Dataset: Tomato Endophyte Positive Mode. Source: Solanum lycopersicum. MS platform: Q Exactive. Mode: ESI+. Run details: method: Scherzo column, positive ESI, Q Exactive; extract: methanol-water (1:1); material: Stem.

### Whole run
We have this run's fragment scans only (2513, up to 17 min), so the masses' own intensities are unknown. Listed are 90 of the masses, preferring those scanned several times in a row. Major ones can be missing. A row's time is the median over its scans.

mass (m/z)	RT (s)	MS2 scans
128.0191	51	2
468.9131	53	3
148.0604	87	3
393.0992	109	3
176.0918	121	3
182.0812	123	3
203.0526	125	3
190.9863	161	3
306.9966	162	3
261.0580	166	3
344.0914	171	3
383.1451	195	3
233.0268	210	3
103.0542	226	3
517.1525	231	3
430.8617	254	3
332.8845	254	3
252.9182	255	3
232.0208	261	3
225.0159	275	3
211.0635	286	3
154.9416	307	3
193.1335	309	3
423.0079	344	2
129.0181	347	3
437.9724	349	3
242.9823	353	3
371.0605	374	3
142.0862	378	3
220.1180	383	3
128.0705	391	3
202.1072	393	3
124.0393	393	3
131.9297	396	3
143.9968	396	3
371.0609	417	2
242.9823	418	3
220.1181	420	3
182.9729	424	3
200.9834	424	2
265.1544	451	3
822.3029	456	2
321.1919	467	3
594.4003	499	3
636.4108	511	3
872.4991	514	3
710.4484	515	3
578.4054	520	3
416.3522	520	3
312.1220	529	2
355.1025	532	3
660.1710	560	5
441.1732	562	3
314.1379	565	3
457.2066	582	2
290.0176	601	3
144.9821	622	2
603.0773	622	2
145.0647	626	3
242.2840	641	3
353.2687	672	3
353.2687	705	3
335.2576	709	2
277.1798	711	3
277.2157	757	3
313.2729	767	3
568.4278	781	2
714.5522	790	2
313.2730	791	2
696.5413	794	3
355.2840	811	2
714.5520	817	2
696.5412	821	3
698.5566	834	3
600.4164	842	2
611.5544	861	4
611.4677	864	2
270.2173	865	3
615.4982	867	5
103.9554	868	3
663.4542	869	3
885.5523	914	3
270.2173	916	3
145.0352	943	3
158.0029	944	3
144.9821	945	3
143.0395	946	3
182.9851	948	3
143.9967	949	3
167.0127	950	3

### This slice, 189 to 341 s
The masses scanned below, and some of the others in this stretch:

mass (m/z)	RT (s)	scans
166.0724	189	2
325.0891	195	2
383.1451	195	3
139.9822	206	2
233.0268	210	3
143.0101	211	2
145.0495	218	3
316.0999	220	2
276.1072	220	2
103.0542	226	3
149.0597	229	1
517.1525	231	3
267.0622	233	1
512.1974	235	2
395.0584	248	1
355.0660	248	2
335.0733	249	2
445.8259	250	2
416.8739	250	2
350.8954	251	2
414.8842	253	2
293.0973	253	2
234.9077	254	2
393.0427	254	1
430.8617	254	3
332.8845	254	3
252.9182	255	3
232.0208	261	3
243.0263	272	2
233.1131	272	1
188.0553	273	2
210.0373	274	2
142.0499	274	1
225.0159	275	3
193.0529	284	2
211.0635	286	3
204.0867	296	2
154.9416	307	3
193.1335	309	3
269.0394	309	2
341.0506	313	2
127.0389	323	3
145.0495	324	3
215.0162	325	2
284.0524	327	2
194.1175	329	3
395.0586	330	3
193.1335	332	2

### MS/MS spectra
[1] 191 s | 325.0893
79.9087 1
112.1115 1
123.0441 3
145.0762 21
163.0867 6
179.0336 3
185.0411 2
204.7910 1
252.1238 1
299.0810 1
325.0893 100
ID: Low-mass fragments fit 145.0762 C9H9N2+, 123.0441 C7H7O2+. Formula candidates: C11H13N6O6+ 0.16. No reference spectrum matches.

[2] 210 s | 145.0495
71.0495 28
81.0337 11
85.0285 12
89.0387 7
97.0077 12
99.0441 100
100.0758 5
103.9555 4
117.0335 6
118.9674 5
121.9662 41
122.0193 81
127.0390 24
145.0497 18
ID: The ion is C6H9O4+. This scan alone may not settle the call. Confidence 0.96.
Peaks: 71.0495 = C4H7O+ (C2H2O3 lost) | 81.0337 = C5H5O+ (CH2O2 + H2O lost) | 85.0285 = C4H5O2+ (C2H4O2 lost) | 99.0441 = C5H7O2+ (CH2O2 lost) | 127.0390 = C6H7O3+ (H2O lost) | 145.0497 = precursor

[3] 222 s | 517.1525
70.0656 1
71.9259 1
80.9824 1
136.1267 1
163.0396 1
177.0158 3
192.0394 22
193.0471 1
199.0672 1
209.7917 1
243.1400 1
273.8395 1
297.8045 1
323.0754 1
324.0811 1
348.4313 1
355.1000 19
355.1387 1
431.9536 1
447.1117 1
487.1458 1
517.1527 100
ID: Tentatively COc1cc(OC2OC(CO)C(O)C(O)C2O)cc(OC)c1OC1OC(CO)C(O)C(O)C1O or a related isomer (C20H30O14, [M+Na]+). Confidence 0.66.
Peaks: 163.0396 = C9H7O3+ | 177.0158 = C7H6NaO4+ | 192.0394 = C8H9NaO4+• | 193.0471 = C8H10NaO4+ | 355.1000 = C14H20NaO9+ (C6H10O5 lost) | 355.1387 = C17H23O8+ (C3H7NaO6 lost) | 517.1527 = precursor

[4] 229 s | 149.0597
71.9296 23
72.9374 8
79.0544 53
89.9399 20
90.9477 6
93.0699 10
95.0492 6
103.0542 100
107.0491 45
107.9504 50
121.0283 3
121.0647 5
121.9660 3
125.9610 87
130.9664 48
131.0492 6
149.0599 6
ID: C9H9O2+; most likely C9H8O2 as [M+H]+. No structure assigned.

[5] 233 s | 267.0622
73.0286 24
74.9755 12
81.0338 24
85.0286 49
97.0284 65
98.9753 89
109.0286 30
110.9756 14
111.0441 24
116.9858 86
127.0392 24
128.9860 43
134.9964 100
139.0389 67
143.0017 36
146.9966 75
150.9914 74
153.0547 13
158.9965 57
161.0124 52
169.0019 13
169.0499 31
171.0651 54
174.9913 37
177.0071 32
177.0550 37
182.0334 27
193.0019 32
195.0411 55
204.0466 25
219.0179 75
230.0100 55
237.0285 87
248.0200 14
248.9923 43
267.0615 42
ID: Low-mass fragments fit 153.0547 C8H9O3+, 139.0389 C7H7O3+, 127.0392 C6H7O3+, 111.0441 C6H7O2+, 109.0286 C6H5O2+, 97.0284 C5H5O2+, 85.0286 C4H5O2+, 81.0338 C5H5O+, 73.0286 C3H5O2+. No formula scored well. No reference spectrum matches.

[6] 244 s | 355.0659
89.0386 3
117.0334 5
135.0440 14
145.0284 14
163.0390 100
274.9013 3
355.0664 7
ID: C15H15O10+; most likely C15H14O10 as [M+H]+. No structure assigned. Confidence 0.72.
Peaks: 117.0334 = C8H5O+ | 135.0440 = C8H7O2+ | 145.0284 = C9H5O2+ | 163.0390 = C9H7O3+ (C6H8O7 lost) | 355.0664 = precursor
Possible structures (probability): O=C(C=Cc1ccc(O)c(O)c1)OC1C(O)C(=O)OC1C(O)C(=O)O as [M+H]+ 0.08 | 2-O-caffeoylglucaric acid, O=C(C=Cc1ccc(O)c(O)c1)OC(C(=O)O)C(O)C(O)C(O)C(=O)O as [M+H-H2O]+ 0.06 | 2-caffeoylisocitric acid, O=C(O)CC(C(=O)O)C(OC(=O)C=Cc1ccc(O)c(O)c1)C(=O)O as [M+H]+ 0.05 | O=C(O)CC(CC(=O)O)(OC(=O)C=Cc1ccc(O)c(O)c1)C(=O)O as [M+H]+ 0.04 | not listed 0.77

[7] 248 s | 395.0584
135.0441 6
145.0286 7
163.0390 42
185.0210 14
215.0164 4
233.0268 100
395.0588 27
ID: [M+Na]+ of C15H16O11; best candidate, uncertain: 2-O-caffeoylglucaric acid, O=C(C=Cc1ccc(O)c(O)c1)OC(C(=O)O)C(O)C(O)C(O)C(=O)O. Confidence 0.60.
Peaks: 135.0441 = C8H7O2+ | 145.0286 = C9H5O2+ | 163.0390 = C9H7O3+ | 185.0210 = C9H6NaO3+ | 233.0268 = C6H10NaO8+ (C9H6O3 lost) | 395.0588 = precursor
Possible structures for C15H16O11 [M+Na]+ (probability): 2-O-caffeoylglucaric acid, O=C(C=Cc1ccc(O)c(O)c1)OC(C(=O)O)C(O)C(O)C(O)C(=O)O 0.60 | O=C(C=Cc1ccc(O)c(O)c1)OC(=O)C(O)C(O)C(O)C(O)C(=O)O 0.04 | not listed 0.36

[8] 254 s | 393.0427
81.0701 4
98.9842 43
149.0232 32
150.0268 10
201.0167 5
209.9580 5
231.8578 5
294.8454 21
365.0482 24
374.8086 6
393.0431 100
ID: Neutral losses: CO to 365.0482. Low-mass fragments fit 81.0701 C6H9+. No formula scored well. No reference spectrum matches.

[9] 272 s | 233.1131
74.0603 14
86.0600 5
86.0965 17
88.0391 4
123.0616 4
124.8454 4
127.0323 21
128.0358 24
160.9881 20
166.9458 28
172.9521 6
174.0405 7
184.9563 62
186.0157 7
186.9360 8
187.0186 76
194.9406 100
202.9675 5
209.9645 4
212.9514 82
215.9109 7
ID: Reads as inorganic or metal-containing ion. Confidence 0.80.

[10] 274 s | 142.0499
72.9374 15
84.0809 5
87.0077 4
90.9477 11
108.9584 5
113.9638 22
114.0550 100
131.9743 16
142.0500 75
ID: Ion formula probably C6H8NO3+. Confidence 0.66.
Peaks: 87.0077 = C3H3O3+ (C3H5N lost) | 114.0550 = C5H8NO2+ (CO lost) | 142.0500 = precursor

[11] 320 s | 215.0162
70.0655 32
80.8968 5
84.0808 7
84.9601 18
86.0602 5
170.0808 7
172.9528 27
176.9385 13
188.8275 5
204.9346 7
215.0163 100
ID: Reads as inorganic or metal-containing ion. Confidence 0.65.

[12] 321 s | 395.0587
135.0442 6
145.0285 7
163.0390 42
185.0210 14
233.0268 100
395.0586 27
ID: [M+Na]+ of C15H16O11; best candidate, uncertain: 2-O-caffeoylglucaric acid, O=C(C=Cc1ccc(O)c(O)c1)OC(C(=O)O)C(O)C(O)C(O)C(=O)O. Confidence 0.60. Class: Organooxygen compounds.
Peaks: 135.0442 = C8H7O2+ | 145.0285 = C9H5O2+ | 163.0390 = C9H7O3+ | 185.0210 = C9H6NaO3+ | 233.0268 = C6H10NaO8+ (C9H6O3 lost) | 395.0586 = precursor
Possible structures for C15H16O11 [M+Na]+ (probability): 2-O-caffeoylglucaric acid, O=C(C=Cc1ccc(O)c(O)c1)OC(C(=O)O)C(O)C(O)C(O)C(=O)O 0.60 | O=C(C=Cc1ccc(O)c(O)c1)OC(=O)C(O)C(O)C(O)C(O)C(=O)O 0.04 | not listed 0.36

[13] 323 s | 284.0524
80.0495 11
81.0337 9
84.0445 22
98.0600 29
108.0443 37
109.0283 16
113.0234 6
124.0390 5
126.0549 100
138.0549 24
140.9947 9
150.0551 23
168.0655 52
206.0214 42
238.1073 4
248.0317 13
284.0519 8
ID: Likely N-Acetyl-D-Glucosamine 6-Phosphate, CC(=O)NC1C(O)OC(COP(=O)(O)O)C(O)C1O (C8H16NO9P, [M+H-H2O]+). Confidence 0.77.
Peaks: 80.0495 = C5H6N+ | 81.0337 = C5H5O+ | 84.0445 = C4H6NO+ | 98.0600 = C5H8NO+ (C3H7O7P lost) | 108.0443 = C6H6NO+ | 109.0283 = C6H5O2+ | 113.0234 = C5H5O3+ (C3H10NO5P lost) | 124.0390 = C6H6NO2+ | 126.0549 = C6H8NO2+ (C2H7O6P lost) | 138.0549 = C7H8NO2+ | 140.9947 = C2H6O5P+ (C6H9NO3 lost) | 150.0551 = C8H8NO2+ | 206.0214 = C6H9NO5P+ (C2H6O3 lost) | 248.0317 = C8H11NO6P+ (2 H2O lost) | 284.0519 = precursor
Possible structures for C8H16NO9P [M+H-H2O]+ (probability): N-Acetyl-D-Glucosamine 6-Phosphate, CC(=O)NC1C(O)OC(COP(=O)(O)O)C(O)C1O 0.77 | not listed 0.23

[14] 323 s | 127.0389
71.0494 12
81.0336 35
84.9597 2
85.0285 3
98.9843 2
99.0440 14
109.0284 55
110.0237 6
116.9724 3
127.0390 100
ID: The ion is C6H7O3+. Confidence 1.00.
Peaks: 71.0494 = C4H7O+ (C2O2 lost) | 81.0336 = C5H5O+ (CH2O2 lost) | 85.0285 = C4H5O2+ (C2H2O lost) | 99.0440 = C5H7O2+ (CO lost) | 109.0284 = C6H5O2+ (H2O lost) | 127.0390 = precursor

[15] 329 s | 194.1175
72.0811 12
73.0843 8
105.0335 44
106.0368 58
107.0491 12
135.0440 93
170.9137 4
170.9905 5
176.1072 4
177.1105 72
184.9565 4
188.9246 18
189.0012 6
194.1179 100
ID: The ion is C11H16NO2+. Confidence 0.96.
Peaks: 72.0811 = C4H10N+ (C7H6O2 lost) | 105.0335 = C7H5O+ (C4H11NO lost) | 107.0491 = C7H7O+ (C4H9NO lost) | 135.0440 = C8H7O2+ (C3H9N lost) | 194.1179 = precursor

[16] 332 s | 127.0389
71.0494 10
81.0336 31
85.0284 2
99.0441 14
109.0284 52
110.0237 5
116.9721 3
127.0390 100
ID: The ion is C6H7O3+. Confidence 1.00.
Peaks: 71.0494 = C4H7O+ (C2O2 lost) | 81.0336 = C5H5O+ (CH2O2 lost) | 85.0284 = C4H5O2+ (C2H2O lost) | 99.0441 = C5H7O2+ (CO lost) | 109.0284 = C6H5O2+ (H2O lost) | 127.0390 = precursor

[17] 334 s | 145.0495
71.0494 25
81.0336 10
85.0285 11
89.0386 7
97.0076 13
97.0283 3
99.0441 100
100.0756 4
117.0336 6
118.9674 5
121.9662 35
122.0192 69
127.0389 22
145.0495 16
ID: The ion is C6H9O4+. This scan alone may not settle the call. Confidence 0.96.
Peaks: 71.0494 = C4H7O+ (C2H2O3 lost) | 81.0336 = C5H5O+ (CH2O2 + H2O lost) | 85.0285 = C4H5O2+ (C2H4O2 lost) | 99.0441 = C5H7O2+ (CH2O2 lost) | 127.0389 = C6H7O3+ (H2O lost) | 145.0495 = precursor

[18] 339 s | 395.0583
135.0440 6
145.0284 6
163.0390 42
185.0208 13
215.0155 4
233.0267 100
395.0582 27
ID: [M+Na]+ of C15H16O11; best candidate, uncertain: 2-O-caffeoylglucaric acid, O=C(C=Cc1ccc(O)c(O)c1)OC(C(=O)O)C(O)C(O)C(O)C(=O)O. Confidence 0.57.
Peaks: 135.0440 = C8H7O2+ | 145.0284 = C9H5O2+ | 163.0390 = C9H7O3+ | 185.0208 = C9H6NaO3+ | 233.0267 = C6H10NaO8+ (C9H6O3 lost) | 395.0582 = precursor
Possible structures for C15H16O11 [M+Na]+ (probability): 2-O-caffeoylglucaric acid, O=C(C=Cc1ccc(O)c(O)c1)OC(C(=O)O)C(O)C(O)C(O)C(=O)O 0.57 | O=C(C=Cc1ccc(O)c(O)c1)OC(=O)C(O)C(O)C(O)C(O)C(=O)O 0.06 | not listed 0.37

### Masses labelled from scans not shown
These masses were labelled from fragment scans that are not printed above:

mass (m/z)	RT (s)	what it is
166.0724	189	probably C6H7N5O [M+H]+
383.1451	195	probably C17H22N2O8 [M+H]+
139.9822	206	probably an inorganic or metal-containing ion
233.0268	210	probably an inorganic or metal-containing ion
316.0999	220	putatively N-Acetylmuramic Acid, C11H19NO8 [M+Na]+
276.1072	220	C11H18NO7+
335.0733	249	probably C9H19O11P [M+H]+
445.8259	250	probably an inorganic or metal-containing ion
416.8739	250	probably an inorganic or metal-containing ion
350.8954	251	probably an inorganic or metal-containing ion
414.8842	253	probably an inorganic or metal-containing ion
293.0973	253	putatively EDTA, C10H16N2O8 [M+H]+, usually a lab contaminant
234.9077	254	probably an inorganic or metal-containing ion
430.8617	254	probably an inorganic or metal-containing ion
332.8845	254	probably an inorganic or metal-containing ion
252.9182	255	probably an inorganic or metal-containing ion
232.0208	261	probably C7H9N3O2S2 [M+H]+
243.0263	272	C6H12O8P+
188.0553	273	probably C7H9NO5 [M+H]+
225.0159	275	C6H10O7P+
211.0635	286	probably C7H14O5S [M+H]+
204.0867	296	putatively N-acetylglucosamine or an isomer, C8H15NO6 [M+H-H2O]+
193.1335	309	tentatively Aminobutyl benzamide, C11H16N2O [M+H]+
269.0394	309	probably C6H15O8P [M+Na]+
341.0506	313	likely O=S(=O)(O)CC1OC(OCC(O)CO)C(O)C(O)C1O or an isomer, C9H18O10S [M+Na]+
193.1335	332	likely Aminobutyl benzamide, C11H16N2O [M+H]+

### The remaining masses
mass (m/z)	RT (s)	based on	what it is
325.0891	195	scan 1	unlabelled
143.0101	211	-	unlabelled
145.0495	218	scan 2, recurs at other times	probably C6H9O4+ (perhaps background, or a peak's tail)
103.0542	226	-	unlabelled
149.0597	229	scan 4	probably C9H8O2 [M+H]+
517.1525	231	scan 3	tentatively COc1cc(OC2OC(CO)C(O)C(O)C2O)cc(OC)c1OC1OC(CO)C(O)C(O)C1O or an isomer, C20H30O14 [M+Na]+
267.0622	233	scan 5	unlabelled
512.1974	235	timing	probably [M+NH4]+ of the molecule that gives 517.1525 (C20H30O14)
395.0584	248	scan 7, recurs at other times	tentatively 2-O-caffeoylglucaric acid, C15H16O11 [M+Na]+ (perhaps background, or a peak's tail)
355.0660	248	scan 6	probably C15H14O10 [M+H]+
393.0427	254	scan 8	unlabelled
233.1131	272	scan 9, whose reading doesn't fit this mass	unlabelled
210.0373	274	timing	probably [M+Na]+ of the molecule that gives 188.0553 (C7H9NO5)
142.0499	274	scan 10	tentatively C6H8NO3+
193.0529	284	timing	probably [M+H-H2O]+ of the molecule that gives 211.0635 (C7H14O5S)
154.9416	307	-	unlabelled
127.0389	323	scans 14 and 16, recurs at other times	C6H7O3+ (perhaps background, or a peak's tail)
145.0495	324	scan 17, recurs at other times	probably C6H9O4+ (perhaps background, or a peak's tail)
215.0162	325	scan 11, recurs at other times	probably an inorganic or metal-containing ion (perhaps background, or a peak's tail)
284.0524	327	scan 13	likely N-Acetyl-D-Glucosamine 6-Phosphate, C8H16NO9P [M+H-H2O]+
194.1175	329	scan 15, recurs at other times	C11H16NO2+ (perhaps background, or a peak's tail)
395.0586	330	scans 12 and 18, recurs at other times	tentatively 2-O-caffeoylglucaric acid, C15H16O11 [M+Na]+ (perhaps background, or a peak's tail)

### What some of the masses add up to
- At 231 s, 2 masses probably come from one molecule, tentatively COc1cc(OC2OC(CO)C(O)C(O)C2O)cc(OC)c1OC1OC(CO)C(O)C(O)C1O or an isomer (C20H30O14): 517.1525 [M+Na]+ and 512.1974 [M+NH4]+.
- At 273 s, 2 masses probably come from one molecule, C7H9NO5: 188.0553 [M+H]+ and 210.0373 [M+Na]+.
- At 286 s, 2 masses probably come from one molecule, C7H14O5S: 211.0635 [M+H]+ and 193.0529 [M+H-H2O]+.